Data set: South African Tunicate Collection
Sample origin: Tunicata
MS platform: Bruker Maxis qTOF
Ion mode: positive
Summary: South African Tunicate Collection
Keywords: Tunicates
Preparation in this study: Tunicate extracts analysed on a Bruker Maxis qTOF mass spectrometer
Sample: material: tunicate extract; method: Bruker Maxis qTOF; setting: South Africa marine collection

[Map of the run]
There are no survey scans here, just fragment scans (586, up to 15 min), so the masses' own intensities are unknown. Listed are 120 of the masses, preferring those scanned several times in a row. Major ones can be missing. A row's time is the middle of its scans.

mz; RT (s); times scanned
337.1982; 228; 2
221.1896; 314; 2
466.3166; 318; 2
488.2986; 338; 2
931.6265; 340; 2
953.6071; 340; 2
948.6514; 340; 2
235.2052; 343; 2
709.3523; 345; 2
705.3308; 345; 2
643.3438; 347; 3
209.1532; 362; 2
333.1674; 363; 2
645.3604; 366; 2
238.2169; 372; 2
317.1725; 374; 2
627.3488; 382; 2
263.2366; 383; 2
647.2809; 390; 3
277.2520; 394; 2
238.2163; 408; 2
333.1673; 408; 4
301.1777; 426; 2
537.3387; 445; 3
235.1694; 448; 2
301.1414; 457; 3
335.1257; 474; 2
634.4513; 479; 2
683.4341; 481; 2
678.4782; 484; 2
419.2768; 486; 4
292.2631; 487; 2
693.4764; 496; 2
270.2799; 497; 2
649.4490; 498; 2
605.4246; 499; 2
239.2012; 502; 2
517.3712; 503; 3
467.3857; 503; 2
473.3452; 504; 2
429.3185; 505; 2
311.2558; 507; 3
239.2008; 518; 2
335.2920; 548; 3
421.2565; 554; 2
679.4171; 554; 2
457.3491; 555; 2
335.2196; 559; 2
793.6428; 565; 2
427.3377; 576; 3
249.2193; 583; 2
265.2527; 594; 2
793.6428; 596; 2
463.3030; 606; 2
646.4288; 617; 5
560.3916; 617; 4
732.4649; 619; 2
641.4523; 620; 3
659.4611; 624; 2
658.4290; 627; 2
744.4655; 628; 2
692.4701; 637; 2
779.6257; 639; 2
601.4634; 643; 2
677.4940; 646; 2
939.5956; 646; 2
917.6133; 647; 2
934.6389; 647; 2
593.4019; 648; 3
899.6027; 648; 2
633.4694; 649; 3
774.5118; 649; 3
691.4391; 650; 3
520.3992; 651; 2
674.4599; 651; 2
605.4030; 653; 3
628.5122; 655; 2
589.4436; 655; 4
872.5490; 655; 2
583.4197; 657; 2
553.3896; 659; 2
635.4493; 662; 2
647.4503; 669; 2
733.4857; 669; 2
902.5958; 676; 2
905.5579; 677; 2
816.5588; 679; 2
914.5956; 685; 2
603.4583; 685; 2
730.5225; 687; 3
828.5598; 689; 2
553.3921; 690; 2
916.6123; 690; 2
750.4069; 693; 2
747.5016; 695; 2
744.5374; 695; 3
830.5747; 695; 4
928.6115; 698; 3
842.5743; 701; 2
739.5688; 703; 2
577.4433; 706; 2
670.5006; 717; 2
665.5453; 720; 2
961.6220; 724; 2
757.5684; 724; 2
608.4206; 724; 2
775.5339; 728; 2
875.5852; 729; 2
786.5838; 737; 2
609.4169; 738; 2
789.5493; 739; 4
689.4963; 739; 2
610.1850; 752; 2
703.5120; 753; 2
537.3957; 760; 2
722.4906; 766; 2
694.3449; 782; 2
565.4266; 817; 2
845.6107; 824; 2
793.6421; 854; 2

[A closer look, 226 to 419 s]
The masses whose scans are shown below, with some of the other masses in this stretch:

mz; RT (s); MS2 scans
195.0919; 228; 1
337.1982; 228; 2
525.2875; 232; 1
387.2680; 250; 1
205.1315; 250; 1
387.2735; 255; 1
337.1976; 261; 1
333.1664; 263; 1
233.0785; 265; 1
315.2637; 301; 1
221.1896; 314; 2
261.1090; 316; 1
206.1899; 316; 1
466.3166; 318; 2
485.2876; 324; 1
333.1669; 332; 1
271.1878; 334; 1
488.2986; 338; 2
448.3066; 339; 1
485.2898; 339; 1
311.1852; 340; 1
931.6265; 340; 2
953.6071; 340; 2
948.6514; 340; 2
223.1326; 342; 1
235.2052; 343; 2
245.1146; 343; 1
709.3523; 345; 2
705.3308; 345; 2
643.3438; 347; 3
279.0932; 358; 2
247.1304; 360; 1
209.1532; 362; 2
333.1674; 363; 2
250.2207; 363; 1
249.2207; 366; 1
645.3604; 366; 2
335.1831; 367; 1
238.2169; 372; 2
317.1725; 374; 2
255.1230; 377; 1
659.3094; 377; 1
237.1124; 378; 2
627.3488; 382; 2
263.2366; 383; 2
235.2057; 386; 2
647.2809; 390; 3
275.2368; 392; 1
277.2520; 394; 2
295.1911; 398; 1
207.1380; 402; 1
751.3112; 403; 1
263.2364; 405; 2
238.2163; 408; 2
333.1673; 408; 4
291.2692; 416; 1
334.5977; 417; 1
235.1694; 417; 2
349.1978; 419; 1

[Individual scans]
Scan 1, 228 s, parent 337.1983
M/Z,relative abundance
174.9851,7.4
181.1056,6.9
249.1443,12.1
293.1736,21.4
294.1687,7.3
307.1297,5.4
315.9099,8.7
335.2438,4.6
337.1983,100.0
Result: [M+H]+ of C15H24N6O3, probably C1CN(c2nc(N3CCOCC3)nc(N3CCOCC3)n2)CCO1. Confidence 0.72.
Structure candidates for C15H24N6O3 [M+H]+, most likely first:
C1CN(c2nc(N3CCOCC3)nc(N3CCOCC3)n2)CCO1: 72%
not listed: 28%
Fragment ions:
249.1443 = C11H17N6O+ (C4H8O2 lost)
293.1736 = C13H21N6O2+ (C2H4O lost)
337.1983 = C15H25N6O3+ precursor

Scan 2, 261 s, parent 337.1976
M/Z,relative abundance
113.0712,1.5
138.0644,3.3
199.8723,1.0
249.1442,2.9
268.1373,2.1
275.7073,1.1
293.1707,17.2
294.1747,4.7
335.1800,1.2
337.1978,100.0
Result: [M+H]+ of C15H24N6O3, probably C1CN(c2nc(N3CCOCC3)nc(N3CCOCC3)n2)CCO1. Confidence 0.71. Class: Triazines.
Structure candidates for C15H24N6O3 [M+H]+, most likely first:
C1CN(c2nc(N3CCOCC3)nc(N3CCOCC3)n2)CCO1: 71%
4-(3,5-dimorpholin-4-yl-1,2,4-triazin-6-yl)morpholine, C1CN(c2nnc(N3CCOCC3)c(N3CCOCC3)n2)CCO1: 4%
not listed: 25%
Fragment ions:
113.0712 = C5H9N2O+
249.1442 = C11H17N6O+ (C4H8O2 lost)
293.1707 = C13H21N6O2+ (C2H4O lost)
337.1978 = C15H25N6O3+ precursor

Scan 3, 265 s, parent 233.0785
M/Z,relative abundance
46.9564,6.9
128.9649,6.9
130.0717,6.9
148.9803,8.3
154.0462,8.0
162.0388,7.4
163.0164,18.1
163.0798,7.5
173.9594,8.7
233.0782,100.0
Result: Ion formula C11H14NaO4+; adduct and structure open. This ion alone may not settle the call.

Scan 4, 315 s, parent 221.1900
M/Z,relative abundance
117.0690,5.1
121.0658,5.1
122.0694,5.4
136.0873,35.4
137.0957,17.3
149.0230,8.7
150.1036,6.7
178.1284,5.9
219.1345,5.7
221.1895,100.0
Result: Ion formula C15H25O+; adduct and structure open. Confidence 0.94.
Fragment ions:
117.0690 = C9H9+
121.0658 = C8H9O+
137.0957 = C9H13O+ (C6H12 lost)
221.1895 = C15H25O+ precursor

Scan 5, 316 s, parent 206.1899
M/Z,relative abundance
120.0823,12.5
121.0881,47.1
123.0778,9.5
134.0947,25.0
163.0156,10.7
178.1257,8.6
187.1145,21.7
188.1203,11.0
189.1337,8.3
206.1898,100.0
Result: Best ion formula, uncertain: C14H24N+.

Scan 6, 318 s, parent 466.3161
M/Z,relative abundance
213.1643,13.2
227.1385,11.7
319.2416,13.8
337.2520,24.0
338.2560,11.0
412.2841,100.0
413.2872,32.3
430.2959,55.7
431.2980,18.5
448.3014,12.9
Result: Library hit: glycocholic acid; C26H43NO6; [M+H]+; CC(CCC(O)=NCC(=O)O)C1CCC2C3C(O)CC4CC(O)CCC4(C)C3CC(O)C12C. (Lipids and lipid-like molecules / Steroids and steroid derivatives).
Fragment ions:
213.1643 = C16H21+
319.2416 = C24H31+
337.2520 = C24H33O+
412.2841 = C26H38NO3+ (3 H2O lost)
430.2959 = C26H40NO4+ (2 H2O lost)

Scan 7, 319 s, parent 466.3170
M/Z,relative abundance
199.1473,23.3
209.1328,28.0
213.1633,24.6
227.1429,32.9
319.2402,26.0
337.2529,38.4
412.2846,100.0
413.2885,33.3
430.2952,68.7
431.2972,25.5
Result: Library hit: glycocholic acid; C26H43NO6; [M+H]+; CC(CCC(O)=NCC(=O)O)C1CCC2C3C(O)CC4CC(O)CCC4(C)C3CC(O)C12C. Class: Lipids and lipid-like molecules > Steroids and steroid derivatives.
Fragment ions:
199.1473 = C15H19+
209.1328 = C16H17+
213.1633 = C16H21+
227.1429 = C16H19O+
319.2402 = C24H31+
337.2529 = C24H33O+
412.2846 = C26H38NO3+ (3 H2O lost)
430.2952 = C26H40NO4+ (2 H2O lost)

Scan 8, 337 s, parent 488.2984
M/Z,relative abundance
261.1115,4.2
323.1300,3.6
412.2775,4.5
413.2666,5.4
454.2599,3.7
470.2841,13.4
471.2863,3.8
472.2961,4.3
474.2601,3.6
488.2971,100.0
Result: Best ion formula, uncertain: C26H43NNaO6+.

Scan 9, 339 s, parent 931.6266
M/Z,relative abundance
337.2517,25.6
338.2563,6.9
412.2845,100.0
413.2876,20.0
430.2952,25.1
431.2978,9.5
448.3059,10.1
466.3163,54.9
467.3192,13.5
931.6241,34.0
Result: Ion formula C52H87N2O12+; adduct and structure open. Confidence 1.00. Class: Steroids and steroid derivatives.
Fragment ions:
412.2845 = C26H38NO3+
430.2952 = C26H40NO4+
448.3059 = C26H42NO5+
466.3163 = C26H44NO6+
931.6241 = C52H87N2O12+ precursor

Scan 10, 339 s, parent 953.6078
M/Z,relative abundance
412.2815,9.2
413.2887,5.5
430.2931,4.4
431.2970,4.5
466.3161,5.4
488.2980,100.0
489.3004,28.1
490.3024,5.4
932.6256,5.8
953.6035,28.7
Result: Ion formula C52H86N2NaO12+; adduct and structure open. Confidence 1.00. Class: Steroids and steroid derivatives.
Fragment ions:
412.2815 = C24H39NNaO3+
953.6035 = C52H86N2NaO12+ precursor

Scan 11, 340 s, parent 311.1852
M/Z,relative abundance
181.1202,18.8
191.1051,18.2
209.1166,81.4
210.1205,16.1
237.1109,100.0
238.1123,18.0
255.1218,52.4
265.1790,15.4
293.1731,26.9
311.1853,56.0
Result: Best ion formula, uncertain: C17H27O5+. Confidence 0.84.
Fragment ions:
209.1166 = C12H17O3+
237.1109 = C13H17O4+ (C4H10O lost)
255.1218 = C13H19O5+ (C4H8 lost)
265.1790 = C16H25O3+ (CH2O2 lost)
293.1731 = C17H25O4+ (H2O lost)
311.1853 = C17H27O5+ precursor

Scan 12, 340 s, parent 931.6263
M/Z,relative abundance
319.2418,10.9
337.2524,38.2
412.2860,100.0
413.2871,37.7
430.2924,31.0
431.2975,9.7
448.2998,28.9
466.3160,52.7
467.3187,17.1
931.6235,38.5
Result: Ion formula C52H87N2O12+; adduct and structure open. Confidence 1.00. Class: Steroids and steroid derivatives.
Fragment ions:
319.2418 = C24H31+
337.2524 = C24H33O+
412.2860 = C26H38NO3+
448.2998 = C33H38N+
466.3160 = C26H44NO6+
931.6235 = C52H87N2O12+ precursor

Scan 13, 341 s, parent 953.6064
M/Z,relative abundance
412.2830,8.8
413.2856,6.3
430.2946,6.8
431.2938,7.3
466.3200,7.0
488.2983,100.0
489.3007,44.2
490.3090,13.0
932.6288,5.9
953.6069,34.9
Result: Ion formula C52H86N2NaO12+; adduct and structure open. Confidence 1.00. Class: Steroids and steroid derivatives.

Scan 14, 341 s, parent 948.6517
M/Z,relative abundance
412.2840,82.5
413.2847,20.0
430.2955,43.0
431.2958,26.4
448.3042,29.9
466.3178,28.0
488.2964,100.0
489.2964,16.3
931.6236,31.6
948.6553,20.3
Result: Tentatively glycocholic acid, CC(CCC(=O)NCC(=O)O)C1CCC2C3C(O)CC4CC(O)CCC4(C)C3CC(O)C12C or a related isomer (C26H43NO6, [2M+NH4]+). Confidence 0.53. Class: Steroids and steroid derivatives. This ion alone may not settle the call.
Fragment ions:
431.2958 = C30H39O2+
466.3178 = C26H44NO6+
489.2964 = C27H41N2O6+
931.6236 = C52H87N2O12+ (NH3 lost)
948.6553 = C52H90N3O12+ precursor

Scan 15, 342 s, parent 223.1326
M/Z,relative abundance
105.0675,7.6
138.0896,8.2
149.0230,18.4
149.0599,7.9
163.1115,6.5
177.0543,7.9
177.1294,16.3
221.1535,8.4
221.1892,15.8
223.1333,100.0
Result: Ion formula C13H19O3+; adduct and structure open.

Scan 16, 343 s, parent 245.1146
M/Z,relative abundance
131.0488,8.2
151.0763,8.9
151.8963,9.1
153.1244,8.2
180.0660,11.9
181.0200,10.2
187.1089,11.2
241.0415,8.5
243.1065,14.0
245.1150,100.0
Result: Best ion formula, uncertain: C13H18NaO3+. This scan alone may not settle the call.

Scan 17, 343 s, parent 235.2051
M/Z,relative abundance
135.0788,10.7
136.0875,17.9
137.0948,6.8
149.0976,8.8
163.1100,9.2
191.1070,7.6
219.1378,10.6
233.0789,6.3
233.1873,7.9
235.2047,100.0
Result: Best ion formula, uncertain: C16H27O+.

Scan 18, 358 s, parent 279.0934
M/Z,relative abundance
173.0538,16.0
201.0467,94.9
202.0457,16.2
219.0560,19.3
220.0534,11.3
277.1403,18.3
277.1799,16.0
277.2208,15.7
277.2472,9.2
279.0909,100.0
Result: Losses from the precursor: C6H6 to 201.0467. Formula: undetermined. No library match.

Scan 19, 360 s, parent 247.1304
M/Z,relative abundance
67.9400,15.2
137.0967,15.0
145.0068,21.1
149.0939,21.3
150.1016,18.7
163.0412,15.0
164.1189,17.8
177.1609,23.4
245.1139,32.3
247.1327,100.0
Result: Best ion formula, uncertain: C13H20NaO3+.

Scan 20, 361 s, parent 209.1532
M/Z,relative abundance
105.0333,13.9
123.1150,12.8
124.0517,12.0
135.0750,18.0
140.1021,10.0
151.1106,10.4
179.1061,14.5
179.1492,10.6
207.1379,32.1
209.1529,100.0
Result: Ion formula C13H21O2+; adduct and structure open.

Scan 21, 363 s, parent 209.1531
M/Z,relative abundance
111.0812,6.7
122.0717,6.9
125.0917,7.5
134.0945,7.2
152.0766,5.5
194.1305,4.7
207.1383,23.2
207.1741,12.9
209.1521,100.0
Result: Best ion formula, uncertain: C13H21O2+.

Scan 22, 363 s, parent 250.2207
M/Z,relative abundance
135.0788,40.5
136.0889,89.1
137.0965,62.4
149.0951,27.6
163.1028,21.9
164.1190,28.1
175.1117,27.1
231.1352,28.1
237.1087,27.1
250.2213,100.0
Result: Formula: undetermined. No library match.

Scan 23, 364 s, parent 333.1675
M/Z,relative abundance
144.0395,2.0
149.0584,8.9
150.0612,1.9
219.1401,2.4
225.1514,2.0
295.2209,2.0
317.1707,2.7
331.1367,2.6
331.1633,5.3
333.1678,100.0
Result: Best ion formula, uncertain: C17H26NaO5+. This ion alone may not settle the call.

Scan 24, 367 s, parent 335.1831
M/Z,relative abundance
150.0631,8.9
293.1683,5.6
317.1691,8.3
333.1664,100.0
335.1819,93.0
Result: Best ion formula, uncertain: C17H28NaO5+. This ion alone may not settle the call.

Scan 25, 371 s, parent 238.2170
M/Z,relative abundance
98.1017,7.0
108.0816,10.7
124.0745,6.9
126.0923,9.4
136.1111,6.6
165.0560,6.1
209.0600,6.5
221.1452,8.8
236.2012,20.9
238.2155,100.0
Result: Best ion formula, uncertain: C15H28NO+.

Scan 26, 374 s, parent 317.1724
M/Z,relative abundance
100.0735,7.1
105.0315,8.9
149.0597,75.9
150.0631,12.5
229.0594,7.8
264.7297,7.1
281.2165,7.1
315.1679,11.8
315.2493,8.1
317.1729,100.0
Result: Best ion formula, uncertain: C17H26NaO4+. This ion alone may not settle the call. Confidence 0.77.
Fragment ions:
105.0315 = C5H6NaO+
149.0597 = C9H9O2+

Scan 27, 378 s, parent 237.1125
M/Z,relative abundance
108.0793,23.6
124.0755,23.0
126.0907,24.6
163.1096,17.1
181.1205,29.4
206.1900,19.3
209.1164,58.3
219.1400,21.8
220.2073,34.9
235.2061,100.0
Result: Best ion formula, uncertain: C13H17O4+. Some main peaks are unassigned, so the spectrum may be mixed.

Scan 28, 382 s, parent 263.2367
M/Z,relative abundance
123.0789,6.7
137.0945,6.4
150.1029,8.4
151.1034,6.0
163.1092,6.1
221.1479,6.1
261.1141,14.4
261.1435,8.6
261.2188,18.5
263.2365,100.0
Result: Best ion formula, uncertain: C18H31O+. This scan alone may not settle the call.

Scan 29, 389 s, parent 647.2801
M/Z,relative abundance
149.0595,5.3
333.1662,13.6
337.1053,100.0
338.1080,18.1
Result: Tentative formulas, best first: C30H48O13P+, score 0.13. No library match.

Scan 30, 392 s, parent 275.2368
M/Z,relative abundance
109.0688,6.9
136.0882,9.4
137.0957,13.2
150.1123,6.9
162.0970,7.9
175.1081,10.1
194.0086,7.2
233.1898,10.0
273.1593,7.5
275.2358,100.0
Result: Best ion formula, uncertain: C19H31O+.

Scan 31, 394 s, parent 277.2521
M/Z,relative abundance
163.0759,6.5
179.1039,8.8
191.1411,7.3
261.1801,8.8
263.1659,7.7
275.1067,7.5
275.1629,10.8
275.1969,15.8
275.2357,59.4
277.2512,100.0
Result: Best ion formula, uncertain: C19H33O+. This scan alone may not settle the call.

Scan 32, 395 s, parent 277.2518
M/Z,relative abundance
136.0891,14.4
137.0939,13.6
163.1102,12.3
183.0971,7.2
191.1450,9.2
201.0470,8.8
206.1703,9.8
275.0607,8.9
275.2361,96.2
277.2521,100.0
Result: Best ion formula, uncertain: C19H33O+.

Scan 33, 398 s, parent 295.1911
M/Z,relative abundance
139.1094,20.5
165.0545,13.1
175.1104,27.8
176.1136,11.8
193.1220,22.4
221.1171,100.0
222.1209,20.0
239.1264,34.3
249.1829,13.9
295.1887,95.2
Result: Tentative formulas, best first: C17H27O4+, score 0.90. Top candidate: [M+H]+ of C17H26O4. Assuming C17H27O4+: fragment formulas: 239.1264 C13H19O4+, 221.1171 C13H17O3+, 193.1220 C12H17O2+, 165.0545 C9H9O3+. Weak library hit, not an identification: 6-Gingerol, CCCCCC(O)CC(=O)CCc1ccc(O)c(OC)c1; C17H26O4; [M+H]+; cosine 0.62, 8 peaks.

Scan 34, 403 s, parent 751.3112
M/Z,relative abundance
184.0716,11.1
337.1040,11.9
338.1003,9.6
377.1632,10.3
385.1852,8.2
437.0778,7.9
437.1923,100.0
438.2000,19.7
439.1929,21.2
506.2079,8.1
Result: Formula: undetermined. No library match.

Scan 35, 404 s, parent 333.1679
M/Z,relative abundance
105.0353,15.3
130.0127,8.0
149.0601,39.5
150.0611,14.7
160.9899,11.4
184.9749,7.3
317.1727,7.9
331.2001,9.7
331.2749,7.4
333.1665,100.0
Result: Likely formula C17H26O5 ([M+Na]+, ion C17H26NaO5+).

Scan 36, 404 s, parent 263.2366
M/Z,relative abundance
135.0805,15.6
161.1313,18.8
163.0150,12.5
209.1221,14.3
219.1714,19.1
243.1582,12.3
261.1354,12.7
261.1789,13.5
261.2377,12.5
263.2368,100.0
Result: Best ion formula, uncertain: C18H31O+.

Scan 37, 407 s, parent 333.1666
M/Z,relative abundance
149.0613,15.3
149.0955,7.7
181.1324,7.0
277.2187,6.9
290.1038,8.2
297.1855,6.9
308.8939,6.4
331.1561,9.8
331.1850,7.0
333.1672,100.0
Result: Best ion formula, uncertain: C17H26NaO5+. This scan alone may not settle the call.

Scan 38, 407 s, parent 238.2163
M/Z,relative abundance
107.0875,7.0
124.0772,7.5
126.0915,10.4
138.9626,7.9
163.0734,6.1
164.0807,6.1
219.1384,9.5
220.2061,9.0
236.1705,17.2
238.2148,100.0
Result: Best ion formula, uncertain: C15H28NO+.

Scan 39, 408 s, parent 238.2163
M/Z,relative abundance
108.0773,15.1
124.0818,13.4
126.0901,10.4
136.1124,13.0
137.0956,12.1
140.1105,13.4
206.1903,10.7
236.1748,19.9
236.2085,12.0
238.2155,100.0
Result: Best ion formula, uncertain: C15H28NO+. This scan alone may not settle the call.

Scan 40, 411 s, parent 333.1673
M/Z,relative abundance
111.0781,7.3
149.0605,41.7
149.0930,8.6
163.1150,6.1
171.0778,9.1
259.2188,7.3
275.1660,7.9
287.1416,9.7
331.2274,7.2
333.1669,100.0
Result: Best ion formula, uncertain: C17H26NaO5+. Confidence 0.61.
Fragment ions:
111.0781 = C5H12NaO+
149.0605 = C9H9O2+
149.0930 = C8H14NaO+
171.0778 = C10H12NaO+
275.1660 = C17H23O3+
333.1669 = C17H26NaO5+ precursor

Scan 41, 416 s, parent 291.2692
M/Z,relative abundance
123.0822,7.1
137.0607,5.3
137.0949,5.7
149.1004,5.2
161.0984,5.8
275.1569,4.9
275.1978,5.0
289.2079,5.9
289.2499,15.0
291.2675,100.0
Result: Best ion formula, uncertain: C20H35O+. This scan alone may not settle the call.

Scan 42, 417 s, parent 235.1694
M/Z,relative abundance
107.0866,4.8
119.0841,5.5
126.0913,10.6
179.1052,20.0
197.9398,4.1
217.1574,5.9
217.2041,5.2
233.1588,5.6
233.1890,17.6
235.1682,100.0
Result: Ion formula C15H23O2+; adduct and structure open.

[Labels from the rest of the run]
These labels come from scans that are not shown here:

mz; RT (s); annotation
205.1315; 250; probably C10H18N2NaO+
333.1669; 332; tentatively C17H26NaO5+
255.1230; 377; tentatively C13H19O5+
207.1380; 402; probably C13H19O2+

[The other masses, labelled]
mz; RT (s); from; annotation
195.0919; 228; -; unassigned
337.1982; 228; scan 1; likely C1CN(c2nc(N3CCOCC3)nc(N3CCOCC3)n2)CCO1, C15H24N6O3 [M+H]+, usually a lab contaminant
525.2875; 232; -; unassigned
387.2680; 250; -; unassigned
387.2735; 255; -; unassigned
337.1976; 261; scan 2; likely C1CN(c2nc(N3CCOCC3)nc(N3CCOCC3)n2)CCO1, C15H24N6O3 [M+H]+, usually a lab contaminant
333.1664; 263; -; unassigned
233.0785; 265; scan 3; probably C11H14NaO4+
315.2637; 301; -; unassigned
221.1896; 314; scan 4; C15H25O+
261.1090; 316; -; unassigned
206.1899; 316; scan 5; tentatively C14H24N+
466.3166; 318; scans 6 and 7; putatively glycocholic acid, C26H43NO6 [M+H]+
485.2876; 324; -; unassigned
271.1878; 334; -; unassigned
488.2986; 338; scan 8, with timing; probably [M+Na]+ of the molecule that gives 948.6514 (tentatively glycocholic acid or an isomer)
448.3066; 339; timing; probably [M+H-H2O]+ of the molecule that gives 948.6514 (tentatively glycocholic acid or an isomer)
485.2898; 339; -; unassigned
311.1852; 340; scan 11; tentatively C17H27O5+
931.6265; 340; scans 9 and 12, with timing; probably [2M+H]+ of the molecule that gives 948.6514 (tentatively glycocholic acid or an isomer)
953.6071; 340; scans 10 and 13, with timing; probably [2M+Na]+ of the molecule that gives 948.6514 (tentatively glycocholic acid or an isomer)
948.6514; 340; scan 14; tentatively glycocholic acid or an isomer, C26H43NO6 [2M+NH4]+
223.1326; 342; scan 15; probably C13H19O3+
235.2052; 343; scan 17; tentatively C16H27O+
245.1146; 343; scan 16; tentatively C13H18NaO3+
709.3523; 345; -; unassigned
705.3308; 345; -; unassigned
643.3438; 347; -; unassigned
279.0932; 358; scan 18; unassigned
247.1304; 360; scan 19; tentatively C13H20NaO3+
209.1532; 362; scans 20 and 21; probably C13H21O2+
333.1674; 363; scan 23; tentatively C17H26NaO5+
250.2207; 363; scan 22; unassigned
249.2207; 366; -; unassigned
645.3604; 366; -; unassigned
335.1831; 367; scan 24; tentatively C17H28NaO5+
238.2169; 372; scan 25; tentatively C15H28NO+
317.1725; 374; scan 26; tentatively C17H26NaO4+
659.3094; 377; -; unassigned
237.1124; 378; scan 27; tentatively C13H17O4+ (the spectrum may be mixed)
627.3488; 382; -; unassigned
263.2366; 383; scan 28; tentatively C18H31O+
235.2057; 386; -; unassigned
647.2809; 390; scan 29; unassigned
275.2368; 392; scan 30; tentatively C19H31O+
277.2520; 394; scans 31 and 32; tentatively C19H33O+
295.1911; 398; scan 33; unassigned
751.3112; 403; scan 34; unassigned
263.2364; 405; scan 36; tentatively C18H31O+
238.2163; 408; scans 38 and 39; tentatively C15H28NO+
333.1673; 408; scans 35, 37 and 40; probably C17H26O5 [M+Na]+
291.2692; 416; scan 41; tentatively C20H35O+
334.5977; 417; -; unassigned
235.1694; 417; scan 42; probably C15H23O2+
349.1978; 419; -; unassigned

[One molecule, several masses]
- At 340 s, 5 masses probably come from one molecule, tentatively glycocholic acid or an isomer (C26H43NO6): 948.6514 [2M+NH4]+, 488.2986 [M+Na]+, 448.3066 [M+H-H2O]+, 931.6265 [2M+H]+ and 953.6071 [2M+Na]+.